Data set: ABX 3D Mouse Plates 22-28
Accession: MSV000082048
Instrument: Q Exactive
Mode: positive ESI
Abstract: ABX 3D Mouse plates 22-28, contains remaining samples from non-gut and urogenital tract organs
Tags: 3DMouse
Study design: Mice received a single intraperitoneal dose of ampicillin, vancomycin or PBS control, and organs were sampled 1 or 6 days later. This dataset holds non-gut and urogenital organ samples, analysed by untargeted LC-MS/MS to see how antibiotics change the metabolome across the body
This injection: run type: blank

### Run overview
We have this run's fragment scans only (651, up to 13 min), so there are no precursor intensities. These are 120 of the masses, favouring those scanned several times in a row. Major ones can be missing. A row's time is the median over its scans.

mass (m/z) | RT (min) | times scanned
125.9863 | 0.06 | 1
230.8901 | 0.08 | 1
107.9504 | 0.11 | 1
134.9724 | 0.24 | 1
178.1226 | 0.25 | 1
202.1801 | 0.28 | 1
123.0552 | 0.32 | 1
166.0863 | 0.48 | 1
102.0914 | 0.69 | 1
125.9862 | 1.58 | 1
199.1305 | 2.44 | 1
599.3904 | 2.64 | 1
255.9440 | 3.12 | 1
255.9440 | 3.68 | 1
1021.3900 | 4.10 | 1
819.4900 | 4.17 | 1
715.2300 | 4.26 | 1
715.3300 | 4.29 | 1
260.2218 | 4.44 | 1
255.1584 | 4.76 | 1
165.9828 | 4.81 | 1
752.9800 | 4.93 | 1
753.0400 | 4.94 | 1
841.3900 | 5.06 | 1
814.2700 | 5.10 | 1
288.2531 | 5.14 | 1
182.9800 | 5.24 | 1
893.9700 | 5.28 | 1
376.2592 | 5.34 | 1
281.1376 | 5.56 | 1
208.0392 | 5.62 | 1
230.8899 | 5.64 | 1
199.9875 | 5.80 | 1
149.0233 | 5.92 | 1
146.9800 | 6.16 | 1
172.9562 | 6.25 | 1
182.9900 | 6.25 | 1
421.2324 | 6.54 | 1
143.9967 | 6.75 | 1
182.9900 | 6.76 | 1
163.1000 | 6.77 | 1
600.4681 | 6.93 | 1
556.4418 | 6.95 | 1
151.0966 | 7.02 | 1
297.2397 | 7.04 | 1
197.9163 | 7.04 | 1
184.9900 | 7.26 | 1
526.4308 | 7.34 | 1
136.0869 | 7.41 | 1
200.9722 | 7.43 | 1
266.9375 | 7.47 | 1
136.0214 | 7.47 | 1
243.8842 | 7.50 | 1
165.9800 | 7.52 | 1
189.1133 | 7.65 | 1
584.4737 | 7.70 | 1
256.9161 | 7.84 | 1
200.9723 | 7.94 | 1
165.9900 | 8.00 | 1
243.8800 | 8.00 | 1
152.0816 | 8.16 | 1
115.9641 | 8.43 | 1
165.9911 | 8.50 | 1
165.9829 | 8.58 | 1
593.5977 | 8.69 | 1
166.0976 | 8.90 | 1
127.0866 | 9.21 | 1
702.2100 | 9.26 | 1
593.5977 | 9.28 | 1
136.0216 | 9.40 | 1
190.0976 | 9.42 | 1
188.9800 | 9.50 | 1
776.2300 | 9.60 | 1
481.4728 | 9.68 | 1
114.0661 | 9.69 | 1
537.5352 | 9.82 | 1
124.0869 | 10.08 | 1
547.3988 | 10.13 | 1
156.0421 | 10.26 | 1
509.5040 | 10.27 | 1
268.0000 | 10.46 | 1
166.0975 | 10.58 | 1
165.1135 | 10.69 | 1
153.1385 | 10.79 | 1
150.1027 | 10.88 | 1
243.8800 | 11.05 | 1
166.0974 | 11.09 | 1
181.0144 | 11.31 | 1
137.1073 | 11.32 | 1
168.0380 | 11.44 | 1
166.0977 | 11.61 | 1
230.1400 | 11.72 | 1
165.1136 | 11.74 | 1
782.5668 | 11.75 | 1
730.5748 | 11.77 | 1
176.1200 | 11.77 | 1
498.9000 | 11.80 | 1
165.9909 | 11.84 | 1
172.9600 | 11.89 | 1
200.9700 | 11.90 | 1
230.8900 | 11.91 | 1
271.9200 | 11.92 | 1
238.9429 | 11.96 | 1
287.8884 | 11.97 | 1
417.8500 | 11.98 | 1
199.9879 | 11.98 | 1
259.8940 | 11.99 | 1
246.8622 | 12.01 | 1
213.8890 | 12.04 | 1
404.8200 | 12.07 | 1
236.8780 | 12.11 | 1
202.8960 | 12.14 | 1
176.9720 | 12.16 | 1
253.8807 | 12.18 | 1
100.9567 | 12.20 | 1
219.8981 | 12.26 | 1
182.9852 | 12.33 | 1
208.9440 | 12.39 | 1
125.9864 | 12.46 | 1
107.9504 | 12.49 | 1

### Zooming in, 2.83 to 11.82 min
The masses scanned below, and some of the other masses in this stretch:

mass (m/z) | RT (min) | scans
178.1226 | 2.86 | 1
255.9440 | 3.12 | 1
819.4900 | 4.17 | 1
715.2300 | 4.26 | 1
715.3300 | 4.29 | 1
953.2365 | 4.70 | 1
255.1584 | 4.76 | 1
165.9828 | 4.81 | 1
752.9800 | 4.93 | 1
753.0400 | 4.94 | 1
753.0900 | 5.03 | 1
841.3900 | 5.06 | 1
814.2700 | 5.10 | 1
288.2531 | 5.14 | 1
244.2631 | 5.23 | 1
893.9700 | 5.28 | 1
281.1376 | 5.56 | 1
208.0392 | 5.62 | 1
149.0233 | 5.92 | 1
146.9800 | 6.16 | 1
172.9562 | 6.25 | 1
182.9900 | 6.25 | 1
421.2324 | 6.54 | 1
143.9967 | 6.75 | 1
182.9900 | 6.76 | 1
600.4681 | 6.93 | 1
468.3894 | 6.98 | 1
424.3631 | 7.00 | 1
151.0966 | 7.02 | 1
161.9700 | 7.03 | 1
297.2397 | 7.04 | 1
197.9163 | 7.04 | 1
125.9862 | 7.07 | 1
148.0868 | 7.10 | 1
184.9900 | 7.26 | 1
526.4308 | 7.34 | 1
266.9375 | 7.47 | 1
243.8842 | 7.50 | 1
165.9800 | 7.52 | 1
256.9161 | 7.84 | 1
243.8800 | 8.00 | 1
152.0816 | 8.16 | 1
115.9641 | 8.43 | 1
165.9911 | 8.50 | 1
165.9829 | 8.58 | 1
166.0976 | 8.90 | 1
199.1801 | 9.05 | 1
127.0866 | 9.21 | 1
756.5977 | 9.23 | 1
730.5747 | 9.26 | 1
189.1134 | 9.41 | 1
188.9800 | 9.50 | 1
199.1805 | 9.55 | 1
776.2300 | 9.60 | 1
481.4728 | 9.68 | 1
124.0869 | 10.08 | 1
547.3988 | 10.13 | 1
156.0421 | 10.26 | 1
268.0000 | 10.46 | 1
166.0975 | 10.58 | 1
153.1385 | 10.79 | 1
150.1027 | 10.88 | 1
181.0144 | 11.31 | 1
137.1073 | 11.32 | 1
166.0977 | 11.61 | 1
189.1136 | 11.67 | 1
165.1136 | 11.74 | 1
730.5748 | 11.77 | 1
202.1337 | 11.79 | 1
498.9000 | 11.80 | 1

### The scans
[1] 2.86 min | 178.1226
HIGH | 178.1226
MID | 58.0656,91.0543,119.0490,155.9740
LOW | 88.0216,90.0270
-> The ion is C11H16NO+. Confidence 1.00.
Chance of each structure for C11H16NO [M]+: trimethyl(phenacyl)azanium, C[N+](C)(C)CC(=O)c1ccccc1: 23%; (3-formylphenyl)methyl-trimethylazanium, C[N+](C)(C)Cc1cccc(C=O)c1: 18%; (2-formylphenyl)methyl-trimethylazanium, C[N+](C)(C)Cc1ccccc1C=O: 17%; (4-formylphenyl)methyl-trimethylazanium, C[N+](C)(C)Cc1ccc(C=O)cc1: 4%; not listed: 38%
Peaks: 58.0656 C3H8N+ (C8H8O lost); 91.0543 C7H7+ (C4H9NO lost); 119.0490 C8H7O+ (C3H9N lost); 178.1226 C11H16NO+ precursor

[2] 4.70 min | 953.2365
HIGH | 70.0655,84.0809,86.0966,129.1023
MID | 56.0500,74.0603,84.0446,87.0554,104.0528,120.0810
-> Not annotated.

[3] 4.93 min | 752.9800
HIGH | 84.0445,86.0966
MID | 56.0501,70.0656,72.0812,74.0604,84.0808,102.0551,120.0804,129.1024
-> Unknown.

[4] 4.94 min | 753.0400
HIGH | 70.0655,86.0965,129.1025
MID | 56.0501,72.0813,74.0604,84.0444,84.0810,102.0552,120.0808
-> Not annotated.

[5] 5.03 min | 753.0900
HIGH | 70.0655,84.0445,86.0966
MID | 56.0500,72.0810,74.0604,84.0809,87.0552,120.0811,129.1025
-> No confident match or formula.

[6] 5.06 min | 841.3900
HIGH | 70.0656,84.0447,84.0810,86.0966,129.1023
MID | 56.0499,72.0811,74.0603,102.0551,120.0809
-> Unassigned.

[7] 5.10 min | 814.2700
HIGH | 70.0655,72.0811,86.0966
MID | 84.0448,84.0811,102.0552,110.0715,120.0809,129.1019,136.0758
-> Unknown.

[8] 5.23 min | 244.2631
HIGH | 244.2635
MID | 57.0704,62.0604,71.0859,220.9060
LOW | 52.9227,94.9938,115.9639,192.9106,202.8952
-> C15H34NO+; most likely C15H33NO as [M+H]+. No structure assigned. Confidence 0.88.
Chance of each structure for C15H33NO [M+H]+: laurixamine, CCCCCCCCCCCCOCCCN: 28%; 2-(tridecan-2-ylamino)ethanol, CCCCCCCCCCCC(C)NCCO: 6%; not listed: 66%
Peaks: 57.0704 C4H9+ (C11H25NO lost); 62.0604 C2H8NO+ (C13H26 lost); 71.0859 C5H11+ (C10H23NO lost); 244.2635 C15H34NO+ precursor

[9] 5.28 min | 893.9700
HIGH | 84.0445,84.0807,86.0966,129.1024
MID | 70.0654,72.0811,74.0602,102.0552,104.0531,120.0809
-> Unassigned.

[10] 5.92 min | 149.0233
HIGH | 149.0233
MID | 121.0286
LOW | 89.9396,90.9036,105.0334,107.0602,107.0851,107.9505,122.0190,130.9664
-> The ion is C8H5O3+.

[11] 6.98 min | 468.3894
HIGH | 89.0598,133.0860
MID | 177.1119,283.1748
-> C24H54NO7+; most likely C24H50O7 as [M+NH4]+. No structure assigned. Confidence 0.89. Likely class: Organooxygen compounds.
Chance of each structure for C24H50O7 [M+NH4]+: Hexaethylene glycol monododecyl ether, CCCCCCCCCCCCOCCOCCOCCOCCOCCOCCO: 15%; CCCCCCCCCCC(C)OCCOCCOCCOCCOCCOCCO (in silico): 5%; CCCCCCCC(CCCC)OCCOCCOCCOCCOCCOCCO: 4%; not listed: 76%
Peaks: 283.1748 C12H27O7+ (C12H27N lost)

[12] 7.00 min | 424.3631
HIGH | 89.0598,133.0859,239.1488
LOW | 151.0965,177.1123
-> [M+NH4]+ of C22H46O6; probably Laureth-5, CCCCCCCCCCCCOCCOCCOCCOCCOCCO or a near isomer. Confidence 0.77. Likely class: Organooxygen compounds.
Chance of each structure for C22H46O6 [M+NH4]+: Laureth-5, CCCCCCCCCCCCOCCOCCOCCOCCOCCO: 49%; CCCCCCCCCCC(C)OCCOCCOCCOCCOCCO: 17%; CCCCCCCCCC(CC)OCCOCCOCCOCCOCCO: 9%; CCCCCCCC(CCCC)OCCOCCOCCOCCOCCO: 4%; not listed: 21%
Peaks: 239.1488 C10H23O6+ (C12H27N lost)

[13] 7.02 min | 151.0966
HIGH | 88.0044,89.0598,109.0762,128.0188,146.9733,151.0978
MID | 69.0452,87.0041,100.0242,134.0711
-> The ion is C6H15O4+. Much of the strong signal is not assigned to this ion.

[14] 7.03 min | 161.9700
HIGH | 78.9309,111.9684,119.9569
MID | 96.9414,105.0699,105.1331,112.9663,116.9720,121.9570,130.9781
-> Reads as inorganic or metal-containing ion. Confidence 0.80.

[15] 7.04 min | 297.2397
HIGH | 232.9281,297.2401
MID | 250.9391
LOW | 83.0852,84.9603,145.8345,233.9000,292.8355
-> Reads as inorganic or metal-containing ion. A better scan would help confirm this. Confidence 0.78.

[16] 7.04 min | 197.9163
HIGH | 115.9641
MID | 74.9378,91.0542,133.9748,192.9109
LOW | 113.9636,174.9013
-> Reads as inorganic or metal-containing ion. Confidence 0.80.

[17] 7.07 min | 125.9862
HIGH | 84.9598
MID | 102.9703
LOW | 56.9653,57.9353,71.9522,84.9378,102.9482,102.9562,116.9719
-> Reads as inorganic or metal-containing ion. Confidence 0.80.

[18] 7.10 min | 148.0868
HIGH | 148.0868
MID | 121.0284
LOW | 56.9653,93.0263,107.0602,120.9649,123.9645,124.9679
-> Ion formula probably C8H10N3+.

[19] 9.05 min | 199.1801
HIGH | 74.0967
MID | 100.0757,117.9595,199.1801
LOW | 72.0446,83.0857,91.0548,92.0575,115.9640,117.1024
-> C11H23N2O+; most likely C11H22N2O as [M+H]+. No structure assigned. Confidence 0.93. Likely class: Organic carbonic acids and derivatives.
Chance of each structure for C11H22N2O [M+H]+: 3-cyclohexyl-1,1-diethylurea, CCN(CC)C(=O)NC1CCCCC1: 19%; not listed: 81%
Peaks: 72.0446 C3H6NO+ (C8H17N lost); 74.0967 C4H12N+ (C7H11NO lost); 83.0857 C6H11+ (C5H12N2O lost); 91.0548 C7H7+; 100.0757 C5H10NO+ (C6H13N lost); 117.1024 C5H13N2O+ (C6H10 lost); 199.1801 C11H23N2O+ precursor

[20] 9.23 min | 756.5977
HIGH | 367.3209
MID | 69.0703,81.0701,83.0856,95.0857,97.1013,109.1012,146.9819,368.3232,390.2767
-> No annotation.

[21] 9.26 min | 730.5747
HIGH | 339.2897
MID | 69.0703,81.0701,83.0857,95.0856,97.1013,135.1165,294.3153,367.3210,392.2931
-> The ion is C41H81NO7P+. Confidence 1.00. Likely class: Glycerophospholipids.
Peaks: 69.0703 C5H9+; 81.0701 C6H9+; 83.0857 C6H11+; 95.0856 C7H11+; 97.1013 C7H13+; 135.1165 C10H15+; 294.3153 C20H40N+; 339.2897 C21H39O3+; 367.3210 C23H43O3+

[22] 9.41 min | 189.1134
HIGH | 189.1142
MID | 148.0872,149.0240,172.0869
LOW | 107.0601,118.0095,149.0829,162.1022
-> The ion is C10H13N4+. Confidence 0.92.
Peaks: 107.0601 C6H7N2+ (C4H6N2 lost); 148.0872 C8H10N3+ (C2H3N lost); 149.0829 C7H9N4+ (C3H4 lost); 162.1022 C9H12N3+ (HCN lost); 172.0869 C10H10N3+ (NH3 lost); 189.1142 C10H13N4+ precursor

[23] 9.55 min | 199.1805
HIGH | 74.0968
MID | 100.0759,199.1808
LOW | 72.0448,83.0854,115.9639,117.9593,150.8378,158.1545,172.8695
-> C11H23N2O+; most likely C11H22N2O as [M+H]+. No structure assigned. Confidence 0.93. Likely class: Organic carbonic acids and derivatives.
Chance of each structure for C11H22N2O [M+H]+: 3-cyclohexyl-1,1-diethylurea, CCN(CC)C(=O)NC1CCCCC1: 19%; not listed: 81%
Peaks: 72.0448 C3H6NO+ (C8H17N lost); 74.0968 C4H12N+ (C7H11NO lost); 83.0854 C6H11+ (C5H12N2O lost); 100.0759 C5H10NO+ (C6H13N lost); 158.1545 C9H20NO+ (C2H3N lost); 199.1808 C11H23N2O+ precursor

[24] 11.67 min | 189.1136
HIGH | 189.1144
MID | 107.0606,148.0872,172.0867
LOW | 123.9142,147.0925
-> The ion is C10H13N4+. Confidence 0.99.
Peaks: 107.0606 C6H7N2+ (C4H6N2 lost); 147.0925 C9H11N2+ (CH2N2 lost); 148.0872 C8H10N3+ (C2H3N lost); 172.0867 C10H10N3+ (NH3 lost); 189.1144 C10H13N4+ precursor

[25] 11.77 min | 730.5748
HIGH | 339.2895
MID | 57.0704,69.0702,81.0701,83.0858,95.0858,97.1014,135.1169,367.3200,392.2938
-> The ion is C41H81NO7P+. Confidence 1.00. Likely class: Glycerophospholipids.
Peaks: 57.0704 C4H9+; 69.0702 C5H9+; 81.0701 C6H9+; 83.0858 C6H11+; 95.0858 C7H11+; 97.1014 C7H13+; 135.1169 C10H15+; 339.2895 C21H39O3+; 367.3200 C23H43O3+

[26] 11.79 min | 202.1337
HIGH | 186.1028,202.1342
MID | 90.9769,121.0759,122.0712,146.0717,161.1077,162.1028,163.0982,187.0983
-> Ion formula probably C12H16N3+. Confidence 0.69.
Peaks: 121.0759 C7H9N2+ (C5H7N lost); 122.0712 C6H8N3+ (C6H8 lost); 146.0717 C8H8N3+ (C4H8 lost); 161.1077 C10H13N2+ (C2H3N lost); 162.1028 C9H12N3+ (C3H4 lost); 186.1028 C11H12N3+ (CH4 lost); 202.1342 C12H16N3+ precursor

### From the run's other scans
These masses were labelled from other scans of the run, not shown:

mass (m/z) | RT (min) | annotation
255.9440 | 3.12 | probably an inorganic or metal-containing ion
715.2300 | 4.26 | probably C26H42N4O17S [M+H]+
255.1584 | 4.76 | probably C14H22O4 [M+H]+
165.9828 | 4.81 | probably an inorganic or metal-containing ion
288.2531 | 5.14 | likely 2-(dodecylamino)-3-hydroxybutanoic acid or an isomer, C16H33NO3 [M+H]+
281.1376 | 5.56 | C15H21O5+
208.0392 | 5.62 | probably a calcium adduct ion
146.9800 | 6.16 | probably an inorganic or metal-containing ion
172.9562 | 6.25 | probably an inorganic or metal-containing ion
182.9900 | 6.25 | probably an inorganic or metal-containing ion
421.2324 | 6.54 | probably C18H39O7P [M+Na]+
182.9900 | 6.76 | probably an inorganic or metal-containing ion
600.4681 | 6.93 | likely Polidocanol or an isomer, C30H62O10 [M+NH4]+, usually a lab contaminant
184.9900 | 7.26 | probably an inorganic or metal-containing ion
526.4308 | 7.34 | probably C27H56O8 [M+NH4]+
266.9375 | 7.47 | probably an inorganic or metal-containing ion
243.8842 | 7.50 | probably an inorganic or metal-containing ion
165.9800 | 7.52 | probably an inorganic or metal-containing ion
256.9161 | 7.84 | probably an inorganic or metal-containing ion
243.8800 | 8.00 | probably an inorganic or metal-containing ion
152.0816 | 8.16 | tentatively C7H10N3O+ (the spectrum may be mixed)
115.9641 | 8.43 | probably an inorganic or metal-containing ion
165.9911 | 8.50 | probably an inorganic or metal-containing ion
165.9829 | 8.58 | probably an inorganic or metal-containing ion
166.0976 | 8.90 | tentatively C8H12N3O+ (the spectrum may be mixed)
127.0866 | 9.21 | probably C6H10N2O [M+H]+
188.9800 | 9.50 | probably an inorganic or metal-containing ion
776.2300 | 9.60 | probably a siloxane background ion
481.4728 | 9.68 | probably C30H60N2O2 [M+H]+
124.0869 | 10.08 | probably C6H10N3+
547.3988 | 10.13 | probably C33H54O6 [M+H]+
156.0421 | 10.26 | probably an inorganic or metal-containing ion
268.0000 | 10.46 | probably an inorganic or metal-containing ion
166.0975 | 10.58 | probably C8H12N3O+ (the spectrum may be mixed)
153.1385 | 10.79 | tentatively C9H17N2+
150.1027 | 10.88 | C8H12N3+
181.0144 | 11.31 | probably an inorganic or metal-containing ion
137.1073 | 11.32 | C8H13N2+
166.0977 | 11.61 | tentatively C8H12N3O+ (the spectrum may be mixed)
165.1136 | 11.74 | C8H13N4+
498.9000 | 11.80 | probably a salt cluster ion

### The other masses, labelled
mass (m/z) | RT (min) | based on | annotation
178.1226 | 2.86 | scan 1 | C11H16NO+
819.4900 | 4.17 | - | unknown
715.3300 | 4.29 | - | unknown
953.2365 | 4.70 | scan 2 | unknown
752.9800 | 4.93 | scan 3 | unknown
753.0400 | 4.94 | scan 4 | unknown
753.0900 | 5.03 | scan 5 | unknown
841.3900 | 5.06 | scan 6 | unknown
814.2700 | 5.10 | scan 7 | unknown
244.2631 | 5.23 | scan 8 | probably C15H33NO [M+H]+
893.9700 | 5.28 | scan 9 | unknown
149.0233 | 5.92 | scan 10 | probably C8H5O3+
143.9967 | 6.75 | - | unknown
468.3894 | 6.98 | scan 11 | probably C24H50O7 [M+NH4]+, in a PEG-type series, so probably a contaminant
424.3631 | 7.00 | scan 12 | likely Laureth-5 or an isomer, C22H46O6 [M+NH4]+, usually a lab contaminant
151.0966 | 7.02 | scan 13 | probably C6H15O4+ (the spectrum may be mixed)
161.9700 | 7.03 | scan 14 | probably an inorganic or metal-containing ion
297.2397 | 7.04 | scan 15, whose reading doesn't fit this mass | unknown
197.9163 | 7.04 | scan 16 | probably an inorganic or metal-containing ion
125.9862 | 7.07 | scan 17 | probably an inorganic or metal-containing ion
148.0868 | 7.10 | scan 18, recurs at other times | tentatively C8H10N3+ (perhaps background, or a peak's tail)
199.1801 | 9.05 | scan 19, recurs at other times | probably C11H22N2O [M+H]+ (perhaps background, or a peak's tail)
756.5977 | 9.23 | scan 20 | unknown
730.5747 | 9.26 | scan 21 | C41H81NO7P+
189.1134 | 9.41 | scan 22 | C10H13N4+
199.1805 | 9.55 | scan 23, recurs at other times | probably C11H22N2O [M+H]+ (perhaps background, or a peak's tail)
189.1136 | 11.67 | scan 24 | C10H13N4+
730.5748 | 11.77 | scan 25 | C41H81NO7P+
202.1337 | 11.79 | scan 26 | tentatively C12H16N3+